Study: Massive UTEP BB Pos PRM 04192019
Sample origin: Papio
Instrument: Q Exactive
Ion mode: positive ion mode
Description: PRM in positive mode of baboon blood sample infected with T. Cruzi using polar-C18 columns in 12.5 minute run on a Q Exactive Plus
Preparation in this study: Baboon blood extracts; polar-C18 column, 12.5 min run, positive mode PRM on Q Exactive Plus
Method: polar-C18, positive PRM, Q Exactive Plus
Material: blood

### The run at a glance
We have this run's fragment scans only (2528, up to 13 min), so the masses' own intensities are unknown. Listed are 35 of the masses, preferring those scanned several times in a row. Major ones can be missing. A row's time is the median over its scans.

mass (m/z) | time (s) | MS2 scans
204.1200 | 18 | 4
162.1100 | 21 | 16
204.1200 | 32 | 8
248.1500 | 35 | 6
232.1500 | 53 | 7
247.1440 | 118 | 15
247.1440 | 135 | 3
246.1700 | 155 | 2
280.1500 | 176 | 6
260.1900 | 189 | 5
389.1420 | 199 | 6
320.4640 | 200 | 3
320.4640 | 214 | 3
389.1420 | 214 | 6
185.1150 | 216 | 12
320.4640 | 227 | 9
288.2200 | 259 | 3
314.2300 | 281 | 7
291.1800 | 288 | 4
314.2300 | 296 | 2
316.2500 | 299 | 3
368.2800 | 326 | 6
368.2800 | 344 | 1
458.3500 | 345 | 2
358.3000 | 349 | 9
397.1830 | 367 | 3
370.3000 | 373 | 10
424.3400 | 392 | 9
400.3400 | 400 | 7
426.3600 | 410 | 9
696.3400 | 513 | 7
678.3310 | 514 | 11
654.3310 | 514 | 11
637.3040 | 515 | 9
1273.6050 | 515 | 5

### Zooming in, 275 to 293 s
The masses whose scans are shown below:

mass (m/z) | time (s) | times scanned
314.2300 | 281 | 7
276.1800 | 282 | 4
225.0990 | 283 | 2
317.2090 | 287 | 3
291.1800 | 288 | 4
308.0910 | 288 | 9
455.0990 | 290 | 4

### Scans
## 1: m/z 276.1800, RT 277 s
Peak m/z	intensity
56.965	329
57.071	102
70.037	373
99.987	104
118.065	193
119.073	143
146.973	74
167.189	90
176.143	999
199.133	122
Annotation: Ion formula probably C13H26NO5+. A better scan would help confirm this. (p = 0.82).
Peak formulas, by exact mass: m/z 199.133 C11H19O3+ loss of C2H7NO2; m/z 176.143 C12H18N+; m/z 118.065 C8H8N+; m/z 57.071 C4H9+

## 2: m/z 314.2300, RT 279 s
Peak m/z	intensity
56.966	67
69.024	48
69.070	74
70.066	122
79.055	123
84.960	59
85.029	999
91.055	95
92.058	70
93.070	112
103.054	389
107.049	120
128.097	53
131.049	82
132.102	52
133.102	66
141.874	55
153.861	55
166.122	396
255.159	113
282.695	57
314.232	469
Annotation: Ion formula probably C17H32NO4+. A better scan would help confirm this. (p = 0.78).
Peak formulas, by exact mass: m/z 314.232 precursor; m/z 255.159 C14H23O4+ loss of C3H9N; m/z 166.122 C10H16NO+; m/z 133.102 C10H13+; m/z 132.102 C6H14NO2+; m/z 131.049 C9H7O+; m/z 107.049 C7H7O+; m/z 103.054 C8H7+; m/z 93.070 C7H9+; m/z 91.055 C7H7+; m/z 85.029 C4H5O2+; m/z 79.055 C6H7+; m/z 70.066 C4H8N+; m/z 69.070 C5H9+

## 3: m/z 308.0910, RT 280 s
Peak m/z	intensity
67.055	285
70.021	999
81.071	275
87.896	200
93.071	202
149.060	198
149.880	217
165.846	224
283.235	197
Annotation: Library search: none. No formula scored well. Low-mass fragments fit 93.071 C7H9+, 81.071 C6H9+, 67.055 C5H7+.

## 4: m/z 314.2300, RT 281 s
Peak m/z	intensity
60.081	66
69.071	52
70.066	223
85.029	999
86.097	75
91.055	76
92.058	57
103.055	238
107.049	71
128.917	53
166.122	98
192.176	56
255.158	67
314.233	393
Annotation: Ion formula probably C17H32NO4+. A better scan would help confirm this. (p = 0.79).
Peak formulas, by exact mass: m/z 314.233 precursor; m/z 255.158 C14H23O4+ loss of C3H9N; m/z 192.176 C13H22N+; m/z 166.122 C10H16NO+; m/z 107.049 C7H7O+; m/z 103.055 C8H7+; m/z 91.055 C7H7+; m/z 86.097 C5H12N+; m/z 85.029 C4H5O2+; m/z 70.066 C4H8N+; m/z 69.071 C5H9+; m/z 60.081 C3H10N+

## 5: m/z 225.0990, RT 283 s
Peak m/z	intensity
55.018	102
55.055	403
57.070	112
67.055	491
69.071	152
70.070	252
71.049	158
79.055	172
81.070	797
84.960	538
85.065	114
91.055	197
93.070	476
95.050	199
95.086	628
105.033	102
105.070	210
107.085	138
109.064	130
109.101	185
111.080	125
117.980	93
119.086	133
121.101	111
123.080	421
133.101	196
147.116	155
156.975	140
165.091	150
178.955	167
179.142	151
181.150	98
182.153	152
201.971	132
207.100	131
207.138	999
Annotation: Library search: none. No formula scored well. Low-mass fragments fit 133.101 C10H13+, 119.086 C9H11+, 105.070 C8H9+, 95.086 C7H11+, 93.070 C7H9+, 91.055 C7H7+, 81.070 C6H9+, 79.055 C6H7+, 69.071 C5H9+, 67.055 C5H7+, 57.070 C4H9+, 55.055 C4H7+, 55.018 C3H3O+. Commonly read as 91.055 (benzyl or tropylium), though other structures fit.

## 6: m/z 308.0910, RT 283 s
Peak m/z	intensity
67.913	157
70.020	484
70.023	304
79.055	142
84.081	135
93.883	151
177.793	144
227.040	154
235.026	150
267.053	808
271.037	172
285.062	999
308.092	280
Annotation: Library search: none. No formula scored well. Low-mass fragments fit 84.081 C5H10N+, 79.055 C6H7+.

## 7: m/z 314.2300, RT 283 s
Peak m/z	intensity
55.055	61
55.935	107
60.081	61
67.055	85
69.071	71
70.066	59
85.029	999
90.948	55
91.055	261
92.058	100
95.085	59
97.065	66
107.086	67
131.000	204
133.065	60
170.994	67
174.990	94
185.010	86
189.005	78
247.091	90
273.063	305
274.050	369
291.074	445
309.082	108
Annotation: Ion formula probably C17H32NO4+.

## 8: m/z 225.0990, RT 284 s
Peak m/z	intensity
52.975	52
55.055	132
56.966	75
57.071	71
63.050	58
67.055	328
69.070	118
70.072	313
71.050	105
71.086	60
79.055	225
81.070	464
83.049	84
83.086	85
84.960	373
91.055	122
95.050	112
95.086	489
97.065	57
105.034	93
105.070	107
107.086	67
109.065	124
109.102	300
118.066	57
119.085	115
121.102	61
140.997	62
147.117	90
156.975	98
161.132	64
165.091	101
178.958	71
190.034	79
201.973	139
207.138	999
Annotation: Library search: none. No formula scored well. Low-mass fragments fit 121.102 C9H13+, 118.066 C8H8N+, 109.102 C8H13+, 105.070 C8H9+, 95.086 C7H11+, 91.055 C7H7+, 83.086 C6H11+, 81.070 C6H9+, 79.055 C6H7+, 71.086 C5H11+, 69.070 C5H9+, 67.055 C5H7+, 57.071 C4H9+, 55.055 C4H7+.

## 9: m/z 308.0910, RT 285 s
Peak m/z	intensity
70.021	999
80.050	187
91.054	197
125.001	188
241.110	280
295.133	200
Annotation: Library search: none. No formula scored well. Low-mass fragments fit 91.054 C7H7+, 80.050 C5H6N+. Commonly read as 91.054 (benzyl or tropylium), though other structures fit.

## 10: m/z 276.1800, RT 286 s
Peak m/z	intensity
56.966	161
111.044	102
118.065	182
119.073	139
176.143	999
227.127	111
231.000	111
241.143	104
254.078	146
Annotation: Ion formula probably C13H26NO5+. A better scan would help confirm this. (p = 0.86).
Peak formulas, by exact mass: m/z 241.143 C13H21O4+ loss of H2O + NH3; m/z 227.127 C12H19O4+; m/z 176.143 C12H18N+; m/z 118.065 C8H8N+; m/z 111.044 C6H7O2+

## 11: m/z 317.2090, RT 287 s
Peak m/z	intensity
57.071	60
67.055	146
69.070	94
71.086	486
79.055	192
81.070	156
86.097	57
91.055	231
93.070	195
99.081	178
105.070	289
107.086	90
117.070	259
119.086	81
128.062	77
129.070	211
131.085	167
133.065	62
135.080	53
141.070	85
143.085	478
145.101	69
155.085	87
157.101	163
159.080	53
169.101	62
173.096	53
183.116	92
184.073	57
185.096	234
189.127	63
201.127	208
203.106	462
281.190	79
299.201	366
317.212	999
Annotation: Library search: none. No formula scored well. Neutral losses: H2O to 299.201, 2 H2O to 281.190. Low-mass fragments fit 117.070 C9H9+, 107.086 C8H11+, 105.070 C8H9+, 93.070 C7H9+, 91.055 C7H7+, 86.097 C5H12N+, 81.070 C6H9+, 79.055 C6H7+, 71.086 C5H11+, 69.070 C5H9+, 67.055 C5H7+, 57.071 C4H9+. Commonly read as 91.055 (benzyl or tropylium), though other structures fit.

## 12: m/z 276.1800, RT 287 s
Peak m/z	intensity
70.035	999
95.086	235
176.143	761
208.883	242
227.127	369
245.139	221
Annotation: Ion formula probably C13H26NO5+. A better scan would help confirm this. (p = 0.86).
Peak formulas, by exact mass: m/z 245.139 C12H21O5+ loss of CH5N; m/z 227.127 C12H19O4+; m/z 176.143 C12H18N+; m/z 95.086 C7H11+

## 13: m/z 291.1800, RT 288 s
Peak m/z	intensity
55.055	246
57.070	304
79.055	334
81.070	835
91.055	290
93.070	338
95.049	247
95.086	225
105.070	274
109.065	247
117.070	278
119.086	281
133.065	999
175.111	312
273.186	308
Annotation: Ion formula probably C14H27O6+. (p = 0.65).
Peak formulas, by exact mass: m/z 175.111 C12H15O+; m/z 133.065 C9H9O+; m/z 119.086 C9H11+; m/z 117.070 C9H9+; m/z 109.065 C7H9O+; m/z 105.070 C8H9+; m/z 95.086 C7H11+; m/z 95.049 C6H7O+; m/z 93.070 C7H9+; m/z 91.055 C7H7+; m/z 81.070 C6H9+; m/z 79.055 C6H7+; m/z 57.070 C4H9+; m/z 55.055 C4H7+

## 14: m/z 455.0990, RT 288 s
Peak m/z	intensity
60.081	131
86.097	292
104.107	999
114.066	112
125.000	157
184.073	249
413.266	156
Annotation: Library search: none. No formula scored well. Low-mass fragments fit 104.107 C5H14NO+, 86.097 C5H12N+, 60.081 C3H10N+. Commonly read as 104.107 (choline), though other structures fit.

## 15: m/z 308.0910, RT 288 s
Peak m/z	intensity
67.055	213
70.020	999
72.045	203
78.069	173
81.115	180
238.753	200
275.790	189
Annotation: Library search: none. No formula scored well. Low-mass fragments fit 72.045 C3H6NO+, 67.055 C5H7+.

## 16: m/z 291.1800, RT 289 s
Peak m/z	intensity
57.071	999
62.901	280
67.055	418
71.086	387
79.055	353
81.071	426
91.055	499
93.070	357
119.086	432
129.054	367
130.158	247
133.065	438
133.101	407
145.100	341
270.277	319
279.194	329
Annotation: C14H27O6+; most likely C14H26O6 as [M+H]+. No structure assigned. A better scan would help confirm this. (p = 0.82).
Peak formulas, by exact mass: m/z 145.100 C11H13+; m/z 133.101 C10H13+; m/z 133.065 C9H9O+; m/z 129.054 C6H9O3+; m/z 119.086 C9H11+; m/z 93.070 C7H9+; m/z 91.055 C7H7+; m/z 81.071 C6H9+; m/z 79.055 C6H7+; m/z 71.086 C5H11+; m/z 67.055 C5H7+; m/z 57.071 C4H9+

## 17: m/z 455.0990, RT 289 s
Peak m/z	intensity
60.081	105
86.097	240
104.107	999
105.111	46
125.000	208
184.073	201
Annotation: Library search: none. Ranked ion formulas (unconfirmed): C17H20N4O9P+ 0.12. Low-mass fragments fit 104.107 C5H14NO+, 86.097 C5H12N+, 60.081 C3H10N+. Commonly read as 104.107 (choline), though other structures fit.

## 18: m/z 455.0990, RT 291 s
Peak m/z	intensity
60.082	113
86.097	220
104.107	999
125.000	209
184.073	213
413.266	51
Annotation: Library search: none. No formula scored well. Low-mass fragments fit 104.107 C5H14NO+, 86.097 C5H12N+, 60.082 C3H10N+. Commonly read as 104.107 (choline), though other structures fit.

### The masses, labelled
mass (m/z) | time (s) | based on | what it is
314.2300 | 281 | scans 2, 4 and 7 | tentatively C17H32NO4+
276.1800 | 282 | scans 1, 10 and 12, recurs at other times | tentatively C13H26NO5+ (perhaps background, or a peak's tail)
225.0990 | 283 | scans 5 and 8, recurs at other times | unknown (perhaps background, or a peak's tail)
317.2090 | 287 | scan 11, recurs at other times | unknown (perhaps background, or a peak's tail)
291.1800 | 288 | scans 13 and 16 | probably C14H26O6 [M+H]+
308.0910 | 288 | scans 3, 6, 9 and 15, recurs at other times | unknown (perhaps background, or a peak's tail)
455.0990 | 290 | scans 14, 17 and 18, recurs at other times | unknown (perhaps background, or a peak's tail)